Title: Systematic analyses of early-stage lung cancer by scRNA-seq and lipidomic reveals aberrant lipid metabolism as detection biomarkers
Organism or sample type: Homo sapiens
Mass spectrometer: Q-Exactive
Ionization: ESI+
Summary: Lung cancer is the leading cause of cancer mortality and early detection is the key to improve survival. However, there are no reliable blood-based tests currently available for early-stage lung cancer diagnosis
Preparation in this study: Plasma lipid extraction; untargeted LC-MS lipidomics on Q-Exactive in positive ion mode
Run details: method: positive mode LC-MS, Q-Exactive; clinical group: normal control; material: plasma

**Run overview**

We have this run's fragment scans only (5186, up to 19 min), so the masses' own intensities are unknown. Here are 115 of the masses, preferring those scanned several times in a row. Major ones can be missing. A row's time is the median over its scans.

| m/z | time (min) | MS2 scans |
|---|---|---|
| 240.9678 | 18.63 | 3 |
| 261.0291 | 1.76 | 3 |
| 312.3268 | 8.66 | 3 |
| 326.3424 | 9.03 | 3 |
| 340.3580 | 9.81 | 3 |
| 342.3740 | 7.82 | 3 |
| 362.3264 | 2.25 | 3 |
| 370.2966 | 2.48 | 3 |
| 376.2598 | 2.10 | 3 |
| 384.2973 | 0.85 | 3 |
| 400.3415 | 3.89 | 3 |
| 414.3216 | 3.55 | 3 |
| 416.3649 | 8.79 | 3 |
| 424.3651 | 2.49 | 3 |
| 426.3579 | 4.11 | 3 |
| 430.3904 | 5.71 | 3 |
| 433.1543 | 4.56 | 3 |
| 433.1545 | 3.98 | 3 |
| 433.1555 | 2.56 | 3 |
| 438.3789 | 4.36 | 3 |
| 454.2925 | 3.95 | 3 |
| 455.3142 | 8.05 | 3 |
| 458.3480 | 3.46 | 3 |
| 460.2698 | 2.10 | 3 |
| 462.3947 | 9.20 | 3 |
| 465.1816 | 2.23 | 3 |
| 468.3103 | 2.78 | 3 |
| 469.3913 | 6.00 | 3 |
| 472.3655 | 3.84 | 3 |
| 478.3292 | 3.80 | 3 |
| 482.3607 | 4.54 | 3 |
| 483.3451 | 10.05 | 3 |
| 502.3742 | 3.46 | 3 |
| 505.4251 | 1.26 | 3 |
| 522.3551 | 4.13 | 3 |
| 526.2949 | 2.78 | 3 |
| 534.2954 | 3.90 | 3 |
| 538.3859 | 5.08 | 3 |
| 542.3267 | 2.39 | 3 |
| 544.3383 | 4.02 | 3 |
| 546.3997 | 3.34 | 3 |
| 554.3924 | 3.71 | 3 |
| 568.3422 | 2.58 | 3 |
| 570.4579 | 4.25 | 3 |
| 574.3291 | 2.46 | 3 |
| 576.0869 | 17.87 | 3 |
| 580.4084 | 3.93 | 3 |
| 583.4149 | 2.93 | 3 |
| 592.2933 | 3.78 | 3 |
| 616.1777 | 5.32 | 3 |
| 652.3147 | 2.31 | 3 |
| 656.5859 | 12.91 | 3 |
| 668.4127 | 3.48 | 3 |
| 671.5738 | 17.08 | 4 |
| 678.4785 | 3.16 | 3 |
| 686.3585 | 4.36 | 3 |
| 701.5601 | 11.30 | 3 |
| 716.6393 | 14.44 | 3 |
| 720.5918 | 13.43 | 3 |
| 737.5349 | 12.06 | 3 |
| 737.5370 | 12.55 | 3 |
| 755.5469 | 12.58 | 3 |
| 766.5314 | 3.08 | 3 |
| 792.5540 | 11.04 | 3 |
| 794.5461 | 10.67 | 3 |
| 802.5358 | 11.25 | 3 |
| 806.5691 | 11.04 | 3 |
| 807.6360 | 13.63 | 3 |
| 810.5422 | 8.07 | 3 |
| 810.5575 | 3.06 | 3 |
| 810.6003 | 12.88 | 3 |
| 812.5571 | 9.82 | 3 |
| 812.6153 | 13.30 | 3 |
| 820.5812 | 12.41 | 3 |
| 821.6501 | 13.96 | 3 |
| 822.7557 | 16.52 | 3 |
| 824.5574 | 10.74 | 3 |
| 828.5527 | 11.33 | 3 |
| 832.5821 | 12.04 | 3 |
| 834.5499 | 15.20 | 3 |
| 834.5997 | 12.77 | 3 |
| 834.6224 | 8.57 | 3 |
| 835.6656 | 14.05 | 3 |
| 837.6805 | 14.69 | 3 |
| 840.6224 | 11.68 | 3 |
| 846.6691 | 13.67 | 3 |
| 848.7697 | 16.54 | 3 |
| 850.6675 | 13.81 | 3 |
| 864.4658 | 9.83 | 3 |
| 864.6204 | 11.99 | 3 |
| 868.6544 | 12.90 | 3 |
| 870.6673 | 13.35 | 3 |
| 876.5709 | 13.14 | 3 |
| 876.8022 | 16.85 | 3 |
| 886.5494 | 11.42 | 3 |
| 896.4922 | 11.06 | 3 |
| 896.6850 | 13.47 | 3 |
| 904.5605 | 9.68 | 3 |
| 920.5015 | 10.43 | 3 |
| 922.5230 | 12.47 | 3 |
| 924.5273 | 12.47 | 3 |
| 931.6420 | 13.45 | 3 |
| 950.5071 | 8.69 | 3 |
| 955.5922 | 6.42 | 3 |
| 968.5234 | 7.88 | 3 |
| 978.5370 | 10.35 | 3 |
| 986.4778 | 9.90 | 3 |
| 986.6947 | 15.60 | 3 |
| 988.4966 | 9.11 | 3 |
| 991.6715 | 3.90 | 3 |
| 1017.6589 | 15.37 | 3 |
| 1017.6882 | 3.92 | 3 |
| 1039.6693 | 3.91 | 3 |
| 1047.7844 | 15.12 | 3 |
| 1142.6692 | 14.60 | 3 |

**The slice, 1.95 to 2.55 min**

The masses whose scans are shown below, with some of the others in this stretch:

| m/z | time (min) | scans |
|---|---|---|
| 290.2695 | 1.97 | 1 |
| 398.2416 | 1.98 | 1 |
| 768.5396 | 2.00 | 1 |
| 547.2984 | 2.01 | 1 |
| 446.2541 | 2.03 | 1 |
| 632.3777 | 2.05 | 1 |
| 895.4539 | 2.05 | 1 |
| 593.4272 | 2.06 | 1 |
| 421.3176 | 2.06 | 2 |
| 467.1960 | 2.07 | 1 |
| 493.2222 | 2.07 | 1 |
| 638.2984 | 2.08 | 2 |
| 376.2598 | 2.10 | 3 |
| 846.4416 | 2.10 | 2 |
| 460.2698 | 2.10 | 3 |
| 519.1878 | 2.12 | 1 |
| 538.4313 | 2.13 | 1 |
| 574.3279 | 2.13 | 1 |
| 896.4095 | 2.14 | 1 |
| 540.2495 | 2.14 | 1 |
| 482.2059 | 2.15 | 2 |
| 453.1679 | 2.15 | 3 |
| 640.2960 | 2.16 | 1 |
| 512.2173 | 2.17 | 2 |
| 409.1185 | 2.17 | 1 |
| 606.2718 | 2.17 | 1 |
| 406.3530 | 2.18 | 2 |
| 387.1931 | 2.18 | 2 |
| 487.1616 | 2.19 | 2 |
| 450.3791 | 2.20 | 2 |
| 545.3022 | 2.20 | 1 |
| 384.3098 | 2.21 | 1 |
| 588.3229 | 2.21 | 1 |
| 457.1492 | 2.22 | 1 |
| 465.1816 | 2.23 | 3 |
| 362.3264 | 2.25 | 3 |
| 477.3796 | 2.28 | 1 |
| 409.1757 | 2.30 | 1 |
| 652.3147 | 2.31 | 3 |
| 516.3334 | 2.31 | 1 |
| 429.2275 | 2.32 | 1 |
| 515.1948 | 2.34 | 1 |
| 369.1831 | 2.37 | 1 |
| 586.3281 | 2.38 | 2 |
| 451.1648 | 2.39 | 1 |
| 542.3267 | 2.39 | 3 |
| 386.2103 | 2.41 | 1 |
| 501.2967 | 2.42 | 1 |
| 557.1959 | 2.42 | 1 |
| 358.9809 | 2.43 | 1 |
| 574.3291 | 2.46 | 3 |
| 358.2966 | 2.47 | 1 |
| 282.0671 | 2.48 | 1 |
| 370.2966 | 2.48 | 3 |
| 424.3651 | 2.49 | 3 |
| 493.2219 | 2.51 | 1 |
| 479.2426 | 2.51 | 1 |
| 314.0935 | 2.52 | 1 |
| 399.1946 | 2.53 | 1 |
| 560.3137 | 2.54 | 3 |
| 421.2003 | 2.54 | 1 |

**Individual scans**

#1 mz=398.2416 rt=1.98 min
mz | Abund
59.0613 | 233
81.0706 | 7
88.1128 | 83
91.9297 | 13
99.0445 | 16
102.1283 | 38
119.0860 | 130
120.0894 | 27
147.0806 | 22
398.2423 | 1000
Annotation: Tentative composition C21H33N3NaO3+. Another ion of the same compound would help confirm this.
Annotated peaks:
59.0613 C2H7N2+
88.1128 C5H14N+
99.0445 C5H7O2+
102.1283 C6H16N+
119.0860 C9H11+
147.0806 C10H11O+
398.2423 precursor

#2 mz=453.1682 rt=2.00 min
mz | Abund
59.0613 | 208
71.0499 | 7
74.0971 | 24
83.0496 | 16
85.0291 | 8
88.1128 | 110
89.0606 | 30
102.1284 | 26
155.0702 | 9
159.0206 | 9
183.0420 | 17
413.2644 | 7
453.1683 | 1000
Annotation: Fragments with one fitting formula: 102.1284 C6H16N+, 89.0606 C4H9O2+, 88.1128 C5H14N+, 74.0971 C4H12N+, 59.0613 C2H7N2+.

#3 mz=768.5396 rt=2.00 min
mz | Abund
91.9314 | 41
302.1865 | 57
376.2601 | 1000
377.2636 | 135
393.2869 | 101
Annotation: [2M+NH4]+ of C21H33N3O3; best candidate, uncertain: CC(C)(C)C(=O)Nc1cc(NC(=O)C(C)(C)C)cc(NC(=O)C(C)(C)C)c1. Class: Benzene and substituted derivatives. Another ion of the same compound would help confirm this.

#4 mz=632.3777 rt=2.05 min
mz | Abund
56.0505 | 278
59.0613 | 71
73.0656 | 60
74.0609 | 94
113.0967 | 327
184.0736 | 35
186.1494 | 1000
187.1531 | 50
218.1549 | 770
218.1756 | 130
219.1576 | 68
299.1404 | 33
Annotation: Fragments with one fitting formula: 74.0609 C3H8NO+, 59.0613 C2H7N2+, 56.0505 C3H6N+.

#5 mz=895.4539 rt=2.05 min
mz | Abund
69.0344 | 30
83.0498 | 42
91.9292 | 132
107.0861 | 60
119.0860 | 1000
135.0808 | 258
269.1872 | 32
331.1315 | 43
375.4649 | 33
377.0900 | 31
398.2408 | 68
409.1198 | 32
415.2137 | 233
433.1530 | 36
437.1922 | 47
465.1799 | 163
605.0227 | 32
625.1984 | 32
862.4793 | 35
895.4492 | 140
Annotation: Fragments with one fitting formula: 119.0860 C9H11+, 107.0861 C8H11+.

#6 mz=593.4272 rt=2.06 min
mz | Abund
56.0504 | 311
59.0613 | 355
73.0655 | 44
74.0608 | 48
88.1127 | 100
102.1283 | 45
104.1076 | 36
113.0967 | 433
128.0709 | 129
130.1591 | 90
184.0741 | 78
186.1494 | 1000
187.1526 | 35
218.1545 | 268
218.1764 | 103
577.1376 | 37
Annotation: Fragments with one fitting formula: 130.1591 C8H20N+, 88.1127 C5H14N+, 59.0613 C2H7N2+, 56.0504 C3H6N+.

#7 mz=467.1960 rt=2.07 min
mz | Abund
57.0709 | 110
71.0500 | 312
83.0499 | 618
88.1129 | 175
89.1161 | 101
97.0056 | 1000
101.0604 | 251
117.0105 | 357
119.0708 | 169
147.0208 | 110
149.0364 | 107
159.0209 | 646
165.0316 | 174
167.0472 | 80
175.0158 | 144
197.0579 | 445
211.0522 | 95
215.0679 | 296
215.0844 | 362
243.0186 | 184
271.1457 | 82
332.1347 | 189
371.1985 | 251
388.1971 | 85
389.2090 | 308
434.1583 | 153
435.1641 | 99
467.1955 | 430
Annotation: Fragments with one fitting formula: 119.0708 C5H11O3+, 88.1129 C5H14N+, 57.0709 C4H9+.

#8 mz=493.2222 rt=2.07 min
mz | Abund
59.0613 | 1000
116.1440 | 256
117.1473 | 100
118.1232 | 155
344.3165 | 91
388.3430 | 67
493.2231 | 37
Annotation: Fragments with one fitting formula: 118.1232 C6H16NO+, 116.1440 C7H18N+, 59.0613 C2H7N2+.

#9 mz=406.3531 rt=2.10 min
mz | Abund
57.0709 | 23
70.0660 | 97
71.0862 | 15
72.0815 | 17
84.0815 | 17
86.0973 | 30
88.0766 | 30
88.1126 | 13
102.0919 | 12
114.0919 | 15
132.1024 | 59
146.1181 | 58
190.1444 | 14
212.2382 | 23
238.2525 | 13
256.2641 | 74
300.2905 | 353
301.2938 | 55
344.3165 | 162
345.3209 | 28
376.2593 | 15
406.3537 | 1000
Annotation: Tentatively CCCCCCCCCCCCN(CCOCCO)CCOCCOCCO or a related isomer (C22H47NO5, [M+H]+). Class: Organonitrogen compounds.
Annotated peaks:
57.0709 C4H9+
70.0660 C4H8N+
71.0862 C5H11+
72.0815 C4H10N+
84.0815 C5H10N+
86.0973 C5H12N+
88.0766 C4H10NO+
114.0919 C6H12NO+
132.1024 C6H14NO2+
146.1181 C7H16NO2+
212.2382 C14H30N+
256.2641 C16H34NO+
300.2905 C18H38NO2+
344.3165 C20H42NO3+
406.3537 precursor

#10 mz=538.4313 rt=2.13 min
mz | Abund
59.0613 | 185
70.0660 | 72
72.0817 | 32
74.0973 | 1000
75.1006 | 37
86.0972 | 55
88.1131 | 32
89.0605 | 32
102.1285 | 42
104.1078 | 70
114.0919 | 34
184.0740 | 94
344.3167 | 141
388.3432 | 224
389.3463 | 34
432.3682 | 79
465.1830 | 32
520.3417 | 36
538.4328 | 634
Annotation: Tentatively CCCCCCCCCCCCN(CCOCCOCCOCCO)CCOCCOCCOCCO or a related isomer (C28H59NO8, [M+H]+).
Annotated peaks:
70.0660 C4H8N+
74.0973 C4H12N+
86.0972 C5H12N+
102.1285 C6H16N+
104.1078 C5H14NO+
344.3167 C20H42NO3+
388.3432 C22H46NO4+
432.3682 C24H50NO5+
538.4328 precursor

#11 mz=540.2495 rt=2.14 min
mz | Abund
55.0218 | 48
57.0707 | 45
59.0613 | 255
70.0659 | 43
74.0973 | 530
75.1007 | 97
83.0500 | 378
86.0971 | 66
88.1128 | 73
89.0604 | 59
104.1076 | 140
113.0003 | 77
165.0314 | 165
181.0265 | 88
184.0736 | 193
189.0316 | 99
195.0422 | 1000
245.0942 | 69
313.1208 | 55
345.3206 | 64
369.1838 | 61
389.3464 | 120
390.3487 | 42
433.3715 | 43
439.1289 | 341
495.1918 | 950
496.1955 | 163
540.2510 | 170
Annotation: Mass differences fit C2H7N to 495.1918. Fragments with one fitting formula: 104.1076 C5H14NO+, 89.0604 C4H9O2+, 88.1128 C5H14N+, 86.0971 C5H12N+, 74.0973 C4H12N+, 59.0613 C2H7N2+.

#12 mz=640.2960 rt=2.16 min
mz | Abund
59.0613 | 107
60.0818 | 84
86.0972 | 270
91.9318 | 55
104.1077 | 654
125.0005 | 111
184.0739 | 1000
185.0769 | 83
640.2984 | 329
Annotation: Fragments with one fitting formula: 104.1077 C5H14NO+, 86.0972 C5H12N+, 60.0818 C3H10N+, 59.0613 C2H7N2+. Commonly read as 104.1077 (choline), though other structures fit.

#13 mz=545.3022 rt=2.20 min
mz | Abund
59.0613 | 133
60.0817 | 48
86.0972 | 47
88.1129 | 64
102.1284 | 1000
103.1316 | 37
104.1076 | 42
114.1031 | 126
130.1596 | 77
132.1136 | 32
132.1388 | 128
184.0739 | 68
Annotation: Fragments with one fitting formula: 132.1388 C7H18NO+, 130.1596 C8H20N+, 102.1284 C6H16N+, 88.1129 C5H14N+, 59.0613 C2H7N2+.

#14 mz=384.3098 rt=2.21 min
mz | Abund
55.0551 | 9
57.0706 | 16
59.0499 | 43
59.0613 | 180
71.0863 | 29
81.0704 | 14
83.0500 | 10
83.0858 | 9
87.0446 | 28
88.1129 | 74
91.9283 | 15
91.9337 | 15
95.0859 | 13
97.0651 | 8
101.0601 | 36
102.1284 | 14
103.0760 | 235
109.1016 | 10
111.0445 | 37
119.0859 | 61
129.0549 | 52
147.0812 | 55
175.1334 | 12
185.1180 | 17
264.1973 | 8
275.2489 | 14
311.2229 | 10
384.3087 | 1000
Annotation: Tentative composition C20H43NNaO4+. Another ion of the same compound would help confirm this.
Annotated peaks:
57.0706 C4H9+
59.0499 C3H7O+
71.0863 C5H11+
81.0704 C6H9+
83.0500 C5H7O+
87.0446 C4H7O2+
88.1129 C5H14N+
95.0859 C7H11+
101.0601 C5H9O2+
102.1284 C6H16N+
103.0760 C5H11O2+
109.1016 C8H13+
111.0445 C6H7O2+
119.0859 C9H11+
129.0549 C6H9O3+
175.1334 C9H19O3+
185.1180 C10H17O3+
311.2229 C16H32NaO4+
384.3087 precursor

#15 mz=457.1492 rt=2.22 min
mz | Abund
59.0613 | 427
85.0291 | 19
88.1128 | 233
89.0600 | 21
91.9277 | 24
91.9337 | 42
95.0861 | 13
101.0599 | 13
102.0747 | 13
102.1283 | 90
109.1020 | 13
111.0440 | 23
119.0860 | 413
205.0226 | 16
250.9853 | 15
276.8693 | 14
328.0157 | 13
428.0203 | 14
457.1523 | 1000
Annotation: Fragments with one fitting formula: 119.0860 C9H11+, 102.1283 C6H16N+, 88.1128 C5H14N+, 59.0613 C2H7N2+.

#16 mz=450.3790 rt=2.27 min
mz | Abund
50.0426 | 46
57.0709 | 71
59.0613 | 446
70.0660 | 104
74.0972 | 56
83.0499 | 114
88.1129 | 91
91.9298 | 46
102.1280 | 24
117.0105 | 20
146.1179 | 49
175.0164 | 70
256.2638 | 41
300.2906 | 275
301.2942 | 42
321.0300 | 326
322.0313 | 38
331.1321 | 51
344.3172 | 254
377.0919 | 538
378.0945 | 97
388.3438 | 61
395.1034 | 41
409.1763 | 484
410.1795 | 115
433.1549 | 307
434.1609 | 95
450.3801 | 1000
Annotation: Tentative composition C24H52NO6+. Much of the strong signal is not assigned to this ion.

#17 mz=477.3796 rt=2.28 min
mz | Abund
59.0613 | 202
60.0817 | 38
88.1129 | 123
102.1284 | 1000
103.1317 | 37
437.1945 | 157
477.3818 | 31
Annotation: Tentative composition C26H53O7+. Another ion of the same compound would help confirm this. Much of the strong signal is not assigned to this ion.

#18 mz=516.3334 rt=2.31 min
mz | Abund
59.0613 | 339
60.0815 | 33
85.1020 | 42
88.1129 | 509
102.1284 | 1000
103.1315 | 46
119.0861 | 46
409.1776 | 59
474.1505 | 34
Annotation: Fragments with one fitting formula: 102.1284 C6H16N+, 88.1129 C5H14N+, 59.0613 C2H7N2+.

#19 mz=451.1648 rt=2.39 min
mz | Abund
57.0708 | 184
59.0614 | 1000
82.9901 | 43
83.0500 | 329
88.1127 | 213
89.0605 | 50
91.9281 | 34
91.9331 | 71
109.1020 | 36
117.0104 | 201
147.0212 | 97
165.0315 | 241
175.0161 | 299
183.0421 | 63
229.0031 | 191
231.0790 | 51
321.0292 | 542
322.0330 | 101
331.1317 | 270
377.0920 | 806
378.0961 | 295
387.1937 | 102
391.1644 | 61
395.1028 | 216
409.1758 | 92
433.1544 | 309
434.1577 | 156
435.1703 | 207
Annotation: Formula candidates: C21H28N2O7P+, score 0.23. Mass differences fit H2O to 433.1544, C4H8 to 395.1028. Fragments with one fitting formula: 88.1127 C5H14N+, 59.0614 C2H7N2+, 57.0708 C4H9+.

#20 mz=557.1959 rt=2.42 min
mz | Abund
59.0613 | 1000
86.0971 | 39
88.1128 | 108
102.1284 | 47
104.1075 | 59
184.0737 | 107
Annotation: Fragments with one fitting formula: 104.1075 C5H14NO+, 88.1128 C5H14N+, 59.0613 C2H7N2+.

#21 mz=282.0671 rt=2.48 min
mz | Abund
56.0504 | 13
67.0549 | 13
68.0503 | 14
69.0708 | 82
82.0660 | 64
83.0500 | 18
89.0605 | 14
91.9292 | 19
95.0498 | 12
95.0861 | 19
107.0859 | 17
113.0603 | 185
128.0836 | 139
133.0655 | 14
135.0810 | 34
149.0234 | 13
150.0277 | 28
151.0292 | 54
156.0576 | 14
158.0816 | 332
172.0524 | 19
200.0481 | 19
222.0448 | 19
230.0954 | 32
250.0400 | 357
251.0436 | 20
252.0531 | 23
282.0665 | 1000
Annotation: Fragments with one fitting formula: 82.0660 C5H8N+, 69.0708 C5H9+.

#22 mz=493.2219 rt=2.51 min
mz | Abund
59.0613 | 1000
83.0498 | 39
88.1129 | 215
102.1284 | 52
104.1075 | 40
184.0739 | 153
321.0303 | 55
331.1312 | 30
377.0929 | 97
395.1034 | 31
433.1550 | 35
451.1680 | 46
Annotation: Formula candidates: C25H34KN4O4+, score 0.71. The first would be C25H34N4O4 as [M+K]+. If C25H34KN4O4+: peaks explained: 377.0929 C19H18KN2O4+, 321.0303 C15H10KN2O4+, 102.1284 C6H16N+, 88.1129 C5H14N+, 59.0613 C2H7N2+.

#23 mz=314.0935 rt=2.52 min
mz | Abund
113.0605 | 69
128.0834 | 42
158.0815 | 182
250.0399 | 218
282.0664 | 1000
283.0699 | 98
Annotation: Not annotated.

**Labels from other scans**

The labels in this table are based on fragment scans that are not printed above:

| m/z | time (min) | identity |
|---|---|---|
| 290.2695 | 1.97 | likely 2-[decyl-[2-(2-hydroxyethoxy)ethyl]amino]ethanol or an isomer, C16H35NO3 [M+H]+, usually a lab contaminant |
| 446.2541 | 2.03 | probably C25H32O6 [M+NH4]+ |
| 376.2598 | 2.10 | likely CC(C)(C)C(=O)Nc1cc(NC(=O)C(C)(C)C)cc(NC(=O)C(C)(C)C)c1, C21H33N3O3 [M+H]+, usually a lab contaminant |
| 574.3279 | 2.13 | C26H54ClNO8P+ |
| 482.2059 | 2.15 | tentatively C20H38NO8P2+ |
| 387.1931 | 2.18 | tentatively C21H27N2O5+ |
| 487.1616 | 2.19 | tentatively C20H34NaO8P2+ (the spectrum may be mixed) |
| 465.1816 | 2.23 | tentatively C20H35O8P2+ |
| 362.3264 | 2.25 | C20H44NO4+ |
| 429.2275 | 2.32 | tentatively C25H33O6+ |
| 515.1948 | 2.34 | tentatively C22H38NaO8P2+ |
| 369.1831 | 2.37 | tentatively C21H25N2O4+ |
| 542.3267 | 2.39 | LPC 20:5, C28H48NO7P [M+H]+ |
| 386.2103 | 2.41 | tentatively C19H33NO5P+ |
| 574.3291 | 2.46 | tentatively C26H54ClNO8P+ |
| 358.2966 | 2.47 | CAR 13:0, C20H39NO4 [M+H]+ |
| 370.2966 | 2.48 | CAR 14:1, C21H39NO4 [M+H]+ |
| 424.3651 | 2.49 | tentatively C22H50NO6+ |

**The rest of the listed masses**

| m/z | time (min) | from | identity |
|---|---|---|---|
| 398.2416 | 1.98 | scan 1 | tentatively C21H33N3NaO3+ |
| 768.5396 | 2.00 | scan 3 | tentatively CC(C)(C)C(=O)Nc1cc(NC(=O)C(C)(C)C)cc(NC(=O)C(C)(C)C)c1, C21H33N3O3 [2M+NH4]+, usually a lab contaminant |
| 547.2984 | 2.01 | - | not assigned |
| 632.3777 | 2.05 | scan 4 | not assigned |
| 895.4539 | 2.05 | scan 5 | not assigned |
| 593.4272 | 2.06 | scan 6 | not assigned |
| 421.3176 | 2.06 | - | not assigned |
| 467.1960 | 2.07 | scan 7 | not assigned |
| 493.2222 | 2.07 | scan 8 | not assigned |
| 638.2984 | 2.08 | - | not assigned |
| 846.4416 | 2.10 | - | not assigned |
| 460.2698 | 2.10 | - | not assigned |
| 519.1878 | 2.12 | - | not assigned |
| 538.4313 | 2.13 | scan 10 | tentatively CCCCCCCCCCCCN(CCOCCOCCOCCO)CCOCCOCCOCCO or an isomer, C28H59NO8 [M+H]+, usually a lab contaminant |
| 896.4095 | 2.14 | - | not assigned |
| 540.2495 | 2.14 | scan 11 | not assigned |
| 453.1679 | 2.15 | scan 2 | not assigned |
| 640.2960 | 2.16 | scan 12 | not assigned |
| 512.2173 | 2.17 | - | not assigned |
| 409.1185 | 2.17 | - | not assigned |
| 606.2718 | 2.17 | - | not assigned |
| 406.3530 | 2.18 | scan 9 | tentatively CCCCCCCCCCCCN(CCOCCO)CCOCCOCCO or an isomer, C22H47NO5 [M+H]+, usually a lab contaminant |
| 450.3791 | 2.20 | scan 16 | tentatively C24H52NO6+ (the spectrum may be mixed) |
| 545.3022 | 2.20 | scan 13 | not assigned |
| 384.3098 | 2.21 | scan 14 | tentatively C20H43NNaO4+ |
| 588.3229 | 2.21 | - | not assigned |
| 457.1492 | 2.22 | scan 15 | not assigned |
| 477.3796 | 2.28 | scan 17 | tentatively C26H53O7+ (the spectrum may be mixed) |
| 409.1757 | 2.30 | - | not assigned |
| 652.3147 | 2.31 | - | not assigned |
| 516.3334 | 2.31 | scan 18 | not assigned |
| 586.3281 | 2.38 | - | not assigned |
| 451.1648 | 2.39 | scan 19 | not assigned |
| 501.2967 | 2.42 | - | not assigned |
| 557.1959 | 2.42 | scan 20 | not assigned |
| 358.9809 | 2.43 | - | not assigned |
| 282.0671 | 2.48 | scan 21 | not assigned |
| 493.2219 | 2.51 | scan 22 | not assigned |
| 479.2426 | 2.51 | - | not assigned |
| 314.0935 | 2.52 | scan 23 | not assigned |
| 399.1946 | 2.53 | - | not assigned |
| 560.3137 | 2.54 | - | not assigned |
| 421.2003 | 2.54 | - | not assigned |